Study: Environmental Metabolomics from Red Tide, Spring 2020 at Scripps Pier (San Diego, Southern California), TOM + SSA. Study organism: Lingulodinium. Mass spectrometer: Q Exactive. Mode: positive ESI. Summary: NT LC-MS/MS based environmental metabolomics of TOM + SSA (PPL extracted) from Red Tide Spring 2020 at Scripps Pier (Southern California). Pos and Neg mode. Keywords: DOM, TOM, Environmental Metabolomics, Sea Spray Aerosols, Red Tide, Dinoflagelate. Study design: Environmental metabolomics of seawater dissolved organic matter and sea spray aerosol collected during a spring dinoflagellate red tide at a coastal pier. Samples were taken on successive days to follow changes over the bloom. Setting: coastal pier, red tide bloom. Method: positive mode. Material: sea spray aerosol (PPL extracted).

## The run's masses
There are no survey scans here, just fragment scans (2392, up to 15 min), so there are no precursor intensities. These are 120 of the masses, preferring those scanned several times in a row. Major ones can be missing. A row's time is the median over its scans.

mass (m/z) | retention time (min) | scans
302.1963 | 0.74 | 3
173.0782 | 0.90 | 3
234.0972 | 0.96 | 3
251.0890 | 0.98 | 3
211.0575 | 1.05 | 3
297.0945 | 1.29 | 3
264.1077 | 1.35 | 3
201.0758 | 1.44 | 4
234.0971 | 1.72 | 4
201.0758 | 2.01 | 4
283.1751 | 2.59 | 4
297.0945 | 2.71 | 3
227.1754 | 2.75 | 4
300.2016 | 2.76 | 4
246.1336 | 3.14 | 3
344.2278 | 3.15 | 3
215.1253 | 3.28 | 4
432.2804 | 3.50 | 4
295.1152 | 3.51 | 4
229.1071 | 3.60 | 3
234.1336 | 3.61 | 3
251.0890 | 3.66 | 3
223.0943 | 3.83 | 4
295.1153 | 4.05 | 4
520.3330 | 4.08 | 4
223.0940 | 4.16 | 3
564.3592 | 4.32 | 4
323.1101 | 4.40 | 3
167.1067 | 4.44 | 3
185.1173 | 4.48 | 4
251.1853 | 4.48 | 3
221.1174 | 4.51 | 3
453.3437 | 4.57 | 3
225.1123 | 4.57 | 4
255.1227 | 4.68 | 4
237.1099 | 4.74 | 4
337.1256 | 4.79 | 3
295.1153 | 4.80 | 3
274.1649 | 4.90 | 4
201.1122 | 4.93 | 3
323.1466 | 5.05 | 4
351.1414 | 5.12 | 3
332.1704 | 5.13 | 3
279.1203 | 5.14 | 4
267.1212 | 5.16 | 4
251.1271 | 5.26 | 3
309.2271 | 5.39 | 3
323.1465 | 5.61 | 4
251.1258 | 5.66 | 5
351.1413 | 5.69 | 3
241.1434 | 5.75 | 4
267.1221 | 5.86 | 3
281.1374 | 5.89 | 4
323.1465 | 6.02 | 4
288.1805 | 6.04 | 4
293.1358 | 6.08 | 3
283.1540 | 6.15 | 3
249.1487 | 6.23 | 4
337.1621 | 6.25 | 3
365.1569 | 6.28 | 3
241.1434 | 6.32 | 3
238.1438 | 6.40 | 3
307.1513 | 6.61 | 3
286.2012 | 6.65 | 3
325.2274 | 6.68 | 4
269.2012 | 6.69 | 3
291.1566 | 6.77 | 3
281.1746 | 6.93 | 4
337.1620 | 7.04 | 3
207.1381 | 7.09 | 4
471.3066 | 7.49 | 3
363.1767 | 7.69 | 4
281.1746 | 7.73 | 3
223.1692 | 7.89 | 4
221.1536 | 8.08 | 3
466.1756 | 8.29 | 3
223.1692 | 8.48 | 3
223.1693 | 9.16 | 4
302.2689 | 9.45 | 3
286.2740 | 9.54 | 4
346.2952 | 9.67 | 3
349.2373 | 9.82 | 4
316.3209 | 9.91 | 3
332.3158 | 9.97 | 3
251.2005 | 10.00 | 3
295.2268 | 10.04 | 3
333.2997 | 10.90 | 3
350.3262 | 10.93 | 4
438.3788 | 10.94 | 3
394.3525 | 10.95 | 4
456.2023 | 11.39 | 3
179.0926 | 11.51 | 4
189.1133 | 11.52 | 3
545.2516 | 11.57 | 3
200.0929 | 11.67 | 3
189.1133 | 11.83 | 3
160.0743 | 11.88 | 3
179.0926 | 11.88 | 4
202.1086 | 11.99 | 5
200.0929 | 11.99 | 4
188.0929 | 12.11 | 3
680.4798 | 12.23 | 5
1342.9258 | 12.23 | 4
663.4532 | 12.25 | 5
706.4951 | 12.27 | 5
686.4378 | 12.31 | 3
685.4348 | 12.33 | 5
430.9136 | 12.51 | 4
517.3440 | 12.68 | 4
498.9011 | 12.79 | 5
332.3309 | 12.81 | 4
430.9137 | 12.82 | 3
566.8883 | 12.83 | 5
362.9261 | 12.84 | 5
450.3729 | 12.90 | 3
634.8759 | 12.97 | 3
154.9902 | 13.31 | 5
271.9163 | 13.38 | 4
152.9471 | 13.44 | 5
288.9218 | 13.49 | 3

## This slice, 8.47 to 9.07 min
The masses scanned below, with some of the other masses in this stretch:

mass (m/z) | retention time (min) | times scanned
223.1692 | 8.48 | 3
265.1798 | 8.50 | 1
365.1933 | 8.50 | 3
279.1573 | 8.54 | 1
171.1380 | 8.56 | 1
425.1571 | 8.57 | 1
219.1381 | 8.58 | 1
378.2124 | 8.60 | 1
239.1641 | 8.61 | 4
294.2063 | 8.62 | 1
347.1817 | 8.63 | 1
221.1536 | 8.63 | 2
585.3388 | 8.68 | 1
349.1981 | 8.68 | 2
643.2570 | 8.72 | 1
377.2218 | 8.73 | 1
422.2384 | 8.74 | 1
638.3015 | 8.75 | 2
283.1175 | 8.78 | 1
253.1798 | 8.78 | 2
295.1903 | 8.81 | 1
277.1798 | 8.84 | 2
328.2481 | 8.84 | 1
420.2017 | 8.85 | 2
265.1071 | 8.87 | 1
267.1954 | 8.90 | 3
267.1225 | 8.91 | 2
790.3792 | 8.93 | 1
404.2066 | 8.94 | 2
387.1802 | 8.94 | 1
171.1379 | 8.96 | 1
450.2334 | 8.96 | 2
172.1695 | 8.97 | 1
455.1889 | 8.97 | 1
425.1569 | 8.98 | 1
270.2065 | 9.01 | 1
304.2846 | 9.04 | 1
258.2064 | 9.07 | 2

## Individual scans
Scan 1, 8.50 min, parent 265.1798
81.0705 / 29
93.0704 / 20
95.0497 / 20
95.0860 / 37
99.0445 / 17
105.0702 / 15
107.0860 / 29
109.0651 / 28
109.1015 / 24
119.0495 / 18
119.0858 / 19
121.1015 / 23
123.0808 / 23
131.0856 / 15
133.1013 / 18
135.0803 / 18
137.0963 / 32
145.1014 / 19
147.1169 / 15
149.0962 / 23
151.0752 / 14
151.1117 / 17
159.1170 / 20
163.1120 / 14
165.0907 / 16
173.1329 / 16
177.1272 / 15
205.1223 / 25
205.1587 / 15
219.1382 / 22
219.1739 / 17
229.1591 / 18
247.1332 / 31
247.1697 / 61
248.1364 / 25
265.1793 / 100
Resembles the [M+H]+ spectrum of 6-Oxocativic acid (CC1=CC(=O)C2C(C)(C)CCCC2(C)C1CCC(C)CC(=O)O, m/z 321.2424); the precursor differs by -C4H8. So [M+H]+ of C16H24O3. The link is tentative.
Assigned peaks: 81.0705 C6H9+; 93.0704 C7H9+; 95.0497 C6H7O+; 95.0860 C7H11+; 105.0702 C8H9+; 107.0860 C8H11+; 109.0651 C7H9O+; 109.1015 C8H13+; 119.0858 C9H11+; 131.0856 C10H11+; 133.1013 C10H13+; 137.0963 C9H13O+; 145.1014 C11H13+; 147.1169 C11H15+; 149.0962 C10H13O+; 151.1117 C10H15O+; 159.1170 C12H15+; 163.1120 C11H15O+; 165.0907 C10H13O2+; 173.1329 C13H17+; 177.1272 C12H17O+; 229.1591 C16H21O+; 247.1697 C16H23O2+; 265.1793 precursor

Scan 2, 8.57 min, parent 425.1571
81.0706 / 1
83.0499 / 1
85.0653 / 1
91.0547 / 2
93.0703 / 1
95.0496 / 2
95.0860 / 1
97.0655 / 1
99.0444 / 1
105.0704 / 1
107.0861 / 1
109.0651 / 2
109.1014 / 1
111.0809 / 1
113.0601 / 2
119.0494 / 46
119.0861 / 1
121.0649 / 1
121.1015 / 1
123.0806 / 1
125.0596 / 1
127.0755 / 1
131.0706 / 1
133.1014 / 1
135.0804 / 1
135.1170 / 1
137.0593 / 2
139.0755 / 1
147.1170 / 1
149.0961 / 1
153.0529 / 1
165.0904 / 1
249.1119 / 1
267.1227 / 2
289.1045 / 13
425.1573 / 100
C22H26NaO7+; most likely C22H26O7 as [M+Na]+. No structure assigned. Confidence 0.93. Class: Benzene and substituted derivatives.
Assigned peaks: 113.0601 C6H9O2+; 119.0494 C8H7O+; 425.1573 precursor

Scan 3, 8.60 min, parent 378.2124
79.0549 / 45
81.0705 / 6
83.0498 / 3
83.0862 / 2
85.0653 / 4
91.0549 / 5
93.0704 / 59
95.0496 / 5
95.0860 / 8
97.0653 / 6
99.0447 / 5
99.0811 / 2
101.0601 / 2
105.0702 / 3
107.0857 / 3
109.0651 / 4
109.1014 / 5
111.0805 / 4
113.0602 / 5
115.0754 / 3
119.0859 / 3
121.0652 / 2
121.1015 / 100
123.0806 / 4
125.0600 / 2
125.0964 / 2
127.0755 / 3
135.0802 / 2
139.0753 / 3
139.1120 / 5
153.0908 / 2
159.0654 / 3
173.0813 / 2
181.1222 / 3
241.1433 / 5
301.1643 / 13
Level 3: related to the [M+NH4]+ ion of [(2S,3R,4S,5S,6R)-3,4,5-trihydroxy-6-(hydroxymethyl)oxan-2-yl] (2E,6E)-8-hydroxy-2,6-dimethylocta-2,6-dienoate, CC(=CCO)CCC=C(C)C(=O)OC1OC(CO)C(O)C(O)C1O, with +CH2 (+14.0157 Da). So [M+NH4]+ of C17H28O8. The scaffold is a hypothesis.
Assigned peaks: 79.0549 C6H7+; 81.0705 C6H9+; 83.0498 C5H7O+; 83.0862 C6H11+; 85.0653 C5H9O+; 91.0549 C7H7+; 93.0704 C7H9+; 95.0496 C6H7O+; 95.0860 C7H11+; 97.0653 C6H9O+; 99.0447 C5H7O2+; 101.0601 C5H9O2+; 105.0702 C8H9+; 107.0857 C8H11+; 109.0651 C7H9O+; 109.1014 C8H13+; 111.0805 C7H11O+; 113.0602 C6H9O2+; 119.0859 C9H11+; 125.0600 C7H9O2+; 125.0964 C8H13O+; 139.0753 C8H11O2+; 139.1120 C9H15O+

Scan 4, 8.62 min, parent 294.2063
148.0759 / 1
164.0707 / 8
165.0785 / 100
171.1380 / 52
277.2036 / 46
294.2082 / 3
C17H28NO3+; most likely C17H27NO3 as [M+H]+. No structure assigned. Confidence 0.87.
Assigned peaks: 164.0707 C9H10NO2+; 165.0785 C9H11NO2+•; 171.1380 C10H19O2+; 277.2036 C17H27NO2+•; 294.2082 precursor

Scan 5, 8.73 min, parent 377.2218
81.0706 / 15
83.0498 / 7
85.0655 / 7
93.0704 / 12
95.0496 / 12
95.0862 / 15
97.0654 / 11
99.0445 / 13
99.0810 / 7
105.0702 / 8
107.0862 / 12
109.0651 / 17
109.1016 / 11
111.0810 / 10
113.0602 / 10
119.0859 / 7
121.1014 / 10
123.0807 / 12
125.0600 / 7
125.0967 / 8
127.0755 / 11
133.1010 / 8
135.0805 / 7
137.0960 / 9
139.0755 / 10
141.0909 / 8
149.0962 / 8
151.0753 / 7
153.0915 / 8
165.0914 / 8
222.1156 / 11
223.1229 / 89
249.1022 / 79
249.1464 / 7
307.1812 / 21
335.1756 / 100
Mass differences fit C3H6 to 335.1756. Tentative formulas, best first: C24H29N2O2+ 0.60; C16H33N4O4S+ 0.12. Under C24H29N2O2+: fragment formulas: 335.1756 C21H23N2O2+, 307.1812 C20H23N2O+, 249.1022 C16H13N2O+, 223.1229 C15H15N2+, 165.0914 C10H13O2+, 153.0915 C9H13O2+, 151.0753 C9H11O2+, 149.0962 C10H13O+, 141.0909 C8H13O2+, 139.0755 C8H11O2+, 137.0960 C9H13O+, 133.1010 C10H13+, 127.0755 C7H11O2+, 125.0967 C8H13O+, 125.0600 C7H9O2+, 119.0859 C9H11+, 113.0602 C6H9O2+, 111.0810 C7H11O+, 109.1016 C8H13+, 109.0651 C7H9O+, 107.0862 C8H11+, 105.0702 C8H9+, 99.0810 C6H11O+, 99.0445 C5H7O2+, 97.0654 C6H9O+, 95.0862 C7H11+, 95.0496 C6H7O+, 93.0704 C7H9+, 85.0655 C5H9O+, 83.0498 C5H7O+, 81.0706 C6H9+.

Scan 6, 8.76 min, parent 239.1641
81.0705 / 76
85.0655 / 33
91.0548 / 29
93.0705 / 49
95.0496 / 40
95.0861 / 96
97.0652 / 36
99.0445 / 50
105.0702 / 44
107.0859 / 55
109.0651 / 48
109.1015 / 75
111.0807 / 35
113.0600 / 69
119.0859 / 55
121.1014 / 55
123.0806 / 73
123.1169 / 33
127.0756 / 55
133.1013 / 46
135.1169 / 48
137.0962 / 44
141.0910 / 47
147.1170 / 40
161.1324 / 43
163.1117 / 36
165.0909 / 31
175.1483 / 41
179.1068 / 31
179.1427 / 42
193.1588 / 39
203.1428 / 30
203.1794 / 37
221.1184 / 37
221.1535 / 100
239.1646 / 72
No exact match. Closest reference: 5-hydroxyculmorin, CC1(C)C(O)CCC2(C)C3C(O)CC2(C)C(O)C31 ([M+H-H2O]+ 237.1849), shifted by +1.9793 (+O -CH2). That gives C14H23O3+. The link is tentative.
Assigned peaks: 81.0705 C6H9+; 85.0655 C5H9O+; 91.0548 C7H7+; 93.0705 C7H9+; 95.0496 C6H7O+; 95.0861 C7H11+; 97.0652 C6H9O+; 99.0445 C5H7O2+; 105.0702 C8H9+; 107.0859 C8H11+; 109.0651 C7H9O+; 109.1015 C8H13+; 111.0807 C7H11O+; 113.0600 C6H9O2+; 119.0859 C9H11+; 123.1169 C9H15+; 127.0756 C7H11O2+; 133.1013 C10H13+; 135.1169 C10H15+; 137.0962 C9H13O+; 147.1170 C11H15+; 161.1324 C12H17+; 163.1117 C11H15O+; 165.0909 C10H13O2+; 175.1483 C13H19+; 179.1068 C11H15O2+; 179.1427 C12H19O+; 193.1588 C13H21O+; 203.1428 C14H19O+; 221.1535 C14H21O2+; 239.1646 precursor

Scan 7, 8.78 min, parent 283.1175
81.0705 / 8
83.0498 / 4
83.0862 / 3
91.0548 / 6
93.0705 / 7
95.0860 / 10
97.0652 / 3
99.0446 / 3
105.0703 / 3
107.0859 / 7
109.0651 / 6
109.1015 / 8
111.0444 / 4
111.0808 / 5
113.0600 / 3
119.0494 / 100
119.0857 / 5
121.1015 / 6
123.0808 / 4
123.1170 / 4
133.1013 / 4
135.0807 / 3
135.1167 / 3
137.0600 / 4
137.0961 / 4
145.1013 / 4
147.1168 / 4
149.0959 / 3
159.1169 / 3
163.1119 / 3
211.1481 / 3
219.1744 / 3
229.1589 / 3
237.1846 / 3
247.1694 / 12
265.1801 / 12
C14H19O6+; most likely C14H18O6 as [M+H]+. No structure assigned. Confidence 0.80. Class: Benzene and substituted derivatives.
Assigned peaks: 81.0705 C6H9+; 83.0498 C5H7O+; 91.0548 C7H7+; 93.0705 C7H9+; 95.0860 C7H11+; 107.0859 C8H11+; 109.0651 C7H9O+; 109.1015 C8H13+; 111.0444 C6H7O2+; 111.0808 C7H11O+; 119.0494 C8H7O+; 119.0857 C9H11+; 123.1170 C9H15+; 133.1013 C10H13+; 137.0600 C8H9O2+

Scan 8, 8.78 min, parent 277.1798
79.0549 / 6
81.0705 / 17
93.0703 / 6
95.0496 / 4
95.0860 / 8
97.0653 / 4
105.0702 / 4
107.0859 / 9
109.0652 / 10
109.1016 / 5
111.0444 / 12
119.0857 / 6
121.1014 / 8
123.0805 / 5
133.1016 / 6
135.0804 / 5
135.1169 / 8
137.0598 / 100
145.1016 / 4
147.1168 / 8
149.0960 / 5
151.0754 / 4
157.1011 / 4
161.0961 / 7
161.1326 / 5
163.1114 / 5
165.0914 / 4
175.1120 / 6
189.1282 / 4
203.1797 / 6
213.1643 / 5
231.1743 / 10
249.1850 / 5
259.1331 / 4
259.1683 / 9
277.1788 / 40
The ion is C17H25O3+. Confidence 1.00.
Assigned peaks: 79.0549 C6H7+; 81.0705 C6H9+; 93.0703 C7H9+; 95.0860 C7H11+; 107.0859 C8H11+; 109.0652 C7H9O+; 109.1016 C8H13+; 111.0444 C6H7O2+; 119.0857 C9H11+; 133.1016 C10H13+; 135.1169 C10H15+; 137.0598 C8H9O2+; 147.1168 C11H15+; 149.0960 C10H13O+; 161.0961 C11H13O+; 161.1326 C12H17+; 163.1114 C11H15O+; 175.1120 C12H15O+; 189.1282 C13H17O+; 203.1797 C15H23+; 213.1643 C16H21+; 231.1743 C16H23O+; 249.1850 C16H25O2+; 277.1788 precursor

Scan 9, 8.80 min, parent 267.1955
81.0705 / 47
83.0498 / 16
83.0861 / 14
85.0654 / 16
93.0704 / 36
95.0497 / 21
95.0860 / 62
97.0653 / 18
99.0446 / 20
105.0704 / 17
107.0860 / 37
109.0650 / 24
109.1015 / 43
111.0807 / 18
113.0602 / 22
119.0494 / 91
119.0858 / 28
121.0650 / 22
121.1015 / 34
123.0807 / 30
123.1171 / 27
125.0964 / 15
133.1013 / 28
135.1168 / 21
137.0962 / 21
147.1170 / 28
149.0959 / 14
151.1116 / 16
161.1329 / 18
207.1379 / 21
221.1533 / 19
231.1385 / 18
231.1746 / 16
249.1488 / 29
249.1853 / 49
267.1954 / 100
Level 3: related to the [M+H]+ ion of b-Caryophyllene oxide, C=C1CCC2OC2(C)CCC2C1CC2(C)C, with +CH2O2 (+46.0055 Da). Likely C16H26O3, observed as [M+H]+. The scaffold is a hypothesis.
Assigned peaks: 81.0705 C6H9+; 83.0498 C5H7O+; 83.0861 C6H11+; 85.0654 C5H9O+; 93.0704 C7H9+; 95.0497 C6H7O+; 95.0860 C7H11+; 97.0653 C6H9O+; 105.0704 C8H9+; 107.0860 C8H11+; 109.0650 C7H9O+; 109.1015 C8H13+; 111.0807 C7H11O+; 113.0602 C6H9O2+; 119.0858 C9H11+; 123.1171 C9H15+; 125.0964 C8H13O+; 133.1013 C10H13+; 135.1168 C10H15+; 137.0962 C9H13O+; 147.1170 C11H15+; 151.1116 C10H15O+; 161.1329 C12H17+; 207.1379 C13H19O2+; 249.1853 C16H25O2+; 267.1954 precursor

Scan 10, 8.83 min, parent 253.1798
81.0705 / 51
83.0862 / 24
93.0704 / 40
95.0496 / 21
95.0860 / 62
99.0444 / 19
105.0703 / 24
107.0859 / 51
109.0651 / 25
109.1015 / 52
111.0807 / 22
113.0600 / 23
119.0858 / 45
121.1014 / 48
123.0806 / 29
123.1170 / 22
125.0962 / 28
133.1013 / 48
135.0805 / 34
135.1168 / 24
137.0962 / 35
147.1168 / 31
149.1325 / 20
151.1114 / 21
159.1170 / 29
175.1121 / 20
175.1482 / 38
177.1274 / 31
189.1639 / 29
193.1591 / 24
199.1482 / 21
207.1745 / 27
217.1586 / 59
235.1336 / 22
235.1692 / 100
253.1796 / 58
The ion is C15H25O3+. Confidence 1.00.
Assigned peaks: 81.0705 C6H9+; 83.0862 C6H11+; 93.0704 C7H9+; 95.0496 C6H7O+; 95.0860 C7H11+; 99.0444 C5H7O2+; 105.0703 C8H9+; 107.0859 C8H11+; 109.0651 C7H9O+; 109.1015 C8H13+; 111.0807 C7H11O+; 113.0600 C6H9O2+; 119.0858 C9H11+; 123.1170 C9H15+; 125.0962 C8H13O+; 133.1013 C10H13+; 135.1168 C10H15+; 137.0962 C9H13O+; 147.1168 C11H15+; 149.1325 C11H17+; 151.1114 C10H15O+; 159.1170 C12H15+; 175.1121 C12H15O+; 175.1482 C13H19+; 177.1274 C12H17O+; 189.1639 C14H21+; 193.1591 C13H21O+; 199.1482 C15H19+; 207.1745 C14H23O+; 217.1586 C15H21O+; 235.1692 C15H23O2+; 253.1796 precursor

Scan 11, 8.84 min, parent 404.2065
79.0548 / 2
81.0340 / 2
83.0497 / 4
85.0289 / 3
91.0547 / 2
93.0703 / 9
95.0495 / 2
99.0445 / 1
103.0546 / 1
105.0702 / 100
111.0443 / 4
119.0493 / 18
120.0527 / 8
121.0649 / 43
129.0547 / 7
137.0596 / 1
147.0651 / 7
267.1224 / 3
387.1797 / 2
C22H30NO6+; most likely C22H26O6 as [M+NH4]+. No structure assigned. Confidence 0.96.
Assigned peaks: 93.0703 C7H9+; 105.0702 C8H9+; 111.0443 C6H7O2+; 119.0493 C8H7O+; 121.0649 C8H9O+; 129.0547 C6H9O3+; 147.0651 C6H11O4+
Possible structures for C22H26O6 [M+NH4]+ (probability): Cc1ccc(C2OC3COC(c4ccc(C)cc4)OC3C(C(O)CO)O2)cc1 0.47; Cc1ccc(C2OCC(C(O)C(O)C3COC(c4ccc(C)cc4)O3)O2)cc1 0.09; Cc1ccccc1C1OC2COC(c3ccccc3C)OC2C(C(O)CO)O1 0.04; Cc1ccc(C2OCC(C3OC(c4ccc(C)cc4)OC3C(O)CO)O2)cc1 0.03; other 0.37

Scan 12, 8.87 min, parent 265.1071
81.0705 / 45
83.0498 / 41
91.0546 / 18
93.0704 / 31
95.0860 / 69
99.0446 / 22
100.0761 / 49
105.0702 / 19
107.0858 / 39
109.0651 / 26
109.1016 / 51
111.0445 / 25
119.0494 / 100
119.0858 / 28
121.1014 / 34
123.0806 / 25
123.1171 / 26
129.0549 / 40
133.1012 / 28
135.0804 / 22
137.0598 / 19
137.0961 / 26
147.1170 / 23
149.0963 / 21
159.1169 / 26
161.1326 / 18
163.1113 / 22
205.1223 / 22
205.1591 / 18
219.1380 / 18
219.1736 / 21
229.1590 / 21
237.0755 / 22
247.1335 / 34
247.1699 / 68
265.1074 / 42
The ion is C14H17O5+. This ion alone may not settle the call. Confidence 0.93.
Assigned peaks: 81.0705 C6H9+; 83.0498 C5H7O+; 91.0546 C7H7+; 93.0704 C7H9+; 95.0860 C7H11+; 99.0446 C5H7O2+; 105.0702 C8H9+; 107.0858 C8H11+; 109.0651 C7H9O+; 109.1016 C8H13+; 111.0445 C6H7O2+; 119.0494 C8H7O+; 119.0858 C9H11+; 129.0549 C6H9O3+; 133.1012 C10H13+; 137.0598 C8H9O2+; 137.0961 C9H13O+; 147.1170 C11H15+; 149.0963 C10H13O+; 159.1169 C12H15+; 163.1113 C11H15O+; 265.1074 precursor

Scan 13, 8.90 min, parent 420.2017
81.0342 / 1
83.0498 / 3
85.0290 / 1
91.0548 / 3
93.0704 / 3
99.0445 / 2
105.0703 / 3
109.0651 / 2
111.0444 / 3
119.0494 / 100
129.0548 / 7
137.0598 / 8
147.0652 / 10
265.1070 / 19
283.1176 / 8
The ion is C22H30NO7+. Confidence 0.99.
Assigned peaks: 119.0494 C8H7O+; 129.0548 C6H9O3+; 137.0598 C8H9O2+; 147.0652 C6H11O4+; 265.1070 C14H17O5+; 283.1176 C14H19O6+

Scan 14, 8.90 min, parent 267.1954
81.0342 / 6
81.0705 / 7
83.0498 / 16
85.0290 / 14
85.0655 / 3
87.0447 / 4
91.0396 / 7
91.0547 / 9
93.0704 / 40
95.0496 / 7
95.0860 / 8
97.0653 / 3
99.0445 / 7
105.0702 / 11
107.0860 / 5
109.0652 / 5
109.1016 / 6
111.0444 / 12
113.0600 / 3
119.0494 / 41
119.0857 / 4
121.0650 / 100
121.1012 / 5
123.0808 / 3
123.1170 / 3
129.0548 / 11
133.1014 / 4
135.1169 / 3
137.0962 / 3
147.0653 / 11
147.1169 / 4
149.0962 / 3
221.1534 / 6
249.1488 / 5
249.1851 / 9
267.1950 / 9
The ion is C16H27O3+. Confidence 0.99.
Assigned peaks: 81.0342 C5H5O+; 81.0705 C6H9+; 83.0498 C5H7O+; 85.0290 C4H5O2+; 91.0396 C3H7O3+; 91.0547 C7H7+; 93.0704 C7H9+; 95.0496 C6H7O+; 95.0860 C7H11+; 99.0445 C5H7O2+; 105.0702 C8H9+; 107.0860 C8H11+; 109.0652 C7H9O+; 109.1016 C8H13+; 111.0444 C6H7O2+; 119.0494 C8H7O+; 121.0650 C8H9O+; 129.0548 C6H9O3+; 133.1014 C10H13+; 147.1169 C11H15+; 249.1851 C16H25O2+; 267.1950 precursor

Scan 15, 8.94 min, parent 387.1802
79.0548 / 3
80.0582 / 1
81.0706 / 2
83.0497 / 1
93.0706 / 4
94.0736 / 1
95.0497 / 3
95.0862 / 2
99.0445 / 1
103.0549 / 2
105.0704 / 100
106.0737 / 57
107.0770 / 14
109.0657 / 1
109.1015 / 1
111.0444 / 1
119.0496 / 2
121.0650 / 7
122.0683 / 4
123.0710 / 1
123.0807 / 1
Elutes with scan 11, and together they fit one molecule, C22H26O6, as [M+NH4]+ there and [M+H]+ here. The ion is then C22H27O6+.
Assigned peaks: 105.0704 C8H9+; 121.0650 C8H9O+
Possible structures for C22H26O6 [M+H]+ (probability): Cc1ccc(C2OC3COC(c4ccc(C)cc4)OC3C(C(O)CO)O2)cc1 0.51; Cc1ccc(C2OCC(C3OC(c4ccc(C)cc4)OC3C(O)CO)O2)cc1 0.05; Cc1ccc(C2OCC(C(O)C(O)C3COC(c4ccc(C)cc4)O3)O2)cc1 0.04; other 0.40

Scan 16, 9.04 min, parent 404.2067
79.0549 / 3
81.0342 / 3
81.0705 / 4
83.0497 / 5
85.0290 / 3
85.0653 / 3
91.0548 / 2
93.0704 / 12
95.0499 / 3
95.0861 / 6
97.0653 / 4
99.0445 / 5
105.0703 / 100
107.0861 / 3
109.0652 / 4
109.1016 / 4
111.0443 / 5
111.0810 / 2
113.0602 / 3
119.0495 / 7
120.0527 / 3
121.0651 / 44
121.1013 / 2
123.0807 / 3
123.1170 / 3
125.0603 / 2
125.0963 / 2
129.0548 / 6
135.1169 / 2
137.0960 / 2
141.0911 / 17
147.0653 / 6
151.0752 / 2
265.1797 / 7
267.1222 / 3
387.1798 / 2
C22H30NO6+; most likely C22H26O6 as [M+NH4]+. No structure assigned. Confidence 0.92.
Assigned peaks: 81.0705 C6H9+; 83.0497 C5H7O+; 93.0704 C7H9+; 95.0861 C7H11+; 99.0445 C5H7O2+; 105.0703 C8H9+; 109.0652 C7H9O+; 109.1016 C8H13+; 111.0443 C6H7O2+; 119.0495 C8H7O+; 121.0651 C8H9O+; 129.0548 C6H9O3+; 141.0911 C8H13O2+; 147.0653 C6H11O4+
Possible structures for C22H26O6 [M+NH4]+ (probability): Cc1ccc(C2OC3COC(c4ccc(C)cc4)OC3C(C(O)CO)O2)cc1 0.47; Cc1ccc(C2OCC(C(O)C(O)C3COC(c4ccc(C)cc4)O3)O2)cc1 0.09; Cc1ccccc1C1OC2COC(c3ccccc3C)OC2C(C(O)CO)O1 0.04; Cc1ccc(C2OCC(C3OC(c4ccc(C)cc4)OC3C(O)CO)O2)cc1 0.03; other 0.37

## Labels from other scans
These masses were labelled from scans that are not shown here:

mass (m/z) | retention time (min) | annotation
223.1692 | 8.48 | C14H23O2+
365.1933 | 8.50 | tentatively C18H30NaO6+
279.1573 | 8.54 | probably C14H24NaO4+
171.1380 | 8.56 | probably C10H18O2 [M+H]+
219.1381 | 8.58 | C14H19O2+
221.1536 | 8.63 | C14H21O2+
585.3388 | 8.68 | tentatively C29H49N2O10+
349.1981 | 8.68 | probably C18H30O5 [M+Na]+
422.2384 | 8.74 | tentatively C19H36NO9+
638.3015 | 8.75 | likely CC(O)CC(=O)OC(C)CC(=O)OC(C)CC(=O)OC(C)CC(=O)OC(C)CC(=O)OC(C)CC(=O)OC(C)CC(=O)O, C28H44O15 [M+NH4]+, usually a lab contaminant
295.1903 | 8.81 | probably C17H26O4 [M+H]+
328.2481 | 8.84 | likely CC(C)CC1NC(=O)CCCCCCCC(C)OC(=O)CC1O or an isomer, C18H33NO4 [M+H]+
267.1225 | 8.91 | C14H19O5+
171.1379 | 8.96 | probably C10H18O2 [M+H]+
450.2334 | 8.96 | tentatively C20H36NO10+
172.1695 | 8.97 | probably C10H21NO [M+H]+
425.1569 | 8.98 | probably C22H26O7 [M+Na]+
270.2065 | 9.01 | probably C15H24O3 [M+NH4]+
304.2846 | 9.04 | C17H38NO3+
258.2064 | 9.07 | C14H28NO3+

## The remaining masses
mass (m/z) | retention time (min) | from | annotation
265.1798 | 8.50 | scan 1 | probably C16H24O3 [M+H]+
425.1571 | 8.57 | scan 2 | probably C22H26O7 [M+Na]+
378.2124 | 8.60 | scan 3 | probably C17H28O8 [M+NH4]+
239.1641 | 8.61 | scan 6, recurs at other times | C14H23O3+ (perhaps background, or a peak's tail)
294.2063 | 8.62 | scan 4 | probably C17H27NO3 [M+H]+
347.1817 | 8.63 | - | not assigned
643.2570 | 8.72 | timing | probably [M+Na]+ of the molecule that gives 638.3015 (C28H44O15), usually a lab contaminant
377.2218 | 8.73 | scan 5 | not assigned
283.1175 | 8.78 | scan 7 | probably C14H18O6 [M+H]+
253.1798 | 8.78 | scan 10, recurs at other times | C15H25O3+ (perhaps background, or a peak's tail)
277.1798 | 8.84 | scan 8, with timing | probably [M+H-H2O]+ of the molecule that gives 295.1903 (C17H26O4)
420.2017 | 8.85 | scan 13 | C22H30NO7+
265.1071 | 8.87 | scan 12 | probably C14H17O5+
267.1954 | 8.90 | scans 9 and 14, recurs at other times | probably C16H26O3 [M+H]+ (perhaps background, or a peak's tail)
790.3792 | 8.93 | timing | probably [2M+NH4]+ of the molecule that gives 387.1802 (C22H26O6)
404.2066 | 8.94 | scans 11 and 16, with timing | probably [M+NH4]+ of the molecule that gives 387.1802 (C22H26O6)
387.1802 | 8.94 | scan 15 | probably C22H26O6 [M+H]+
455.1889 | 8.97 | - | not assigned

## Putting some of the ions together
- At 8.75 min, 2 masses probably come from one molecule, likely CC(O)CC(=O)OC(C)CC(=O)OC(C)CC(=O)OC(C)CC(=O)OC(C)CC(=O)OC(C)CC(=O)OC(C)CC(=O)O (C28H44O15), usually a lab contaminant: 638.3015 [M+NH4]+ and 643.2570 [M+Na]+.
- At 8.81 min, 2 masses probably come from one molecule, C17H26O4: 295.1903 [M+H]+ and 277.1798 [M+H-H2O]+.
- At 8.94 min, 3 masses probably come from one molecule, C22H26O6: 387.1802 [M+H]+, 404.2066 [M+NH4]+ and 790.3792 [2M+NH4]+.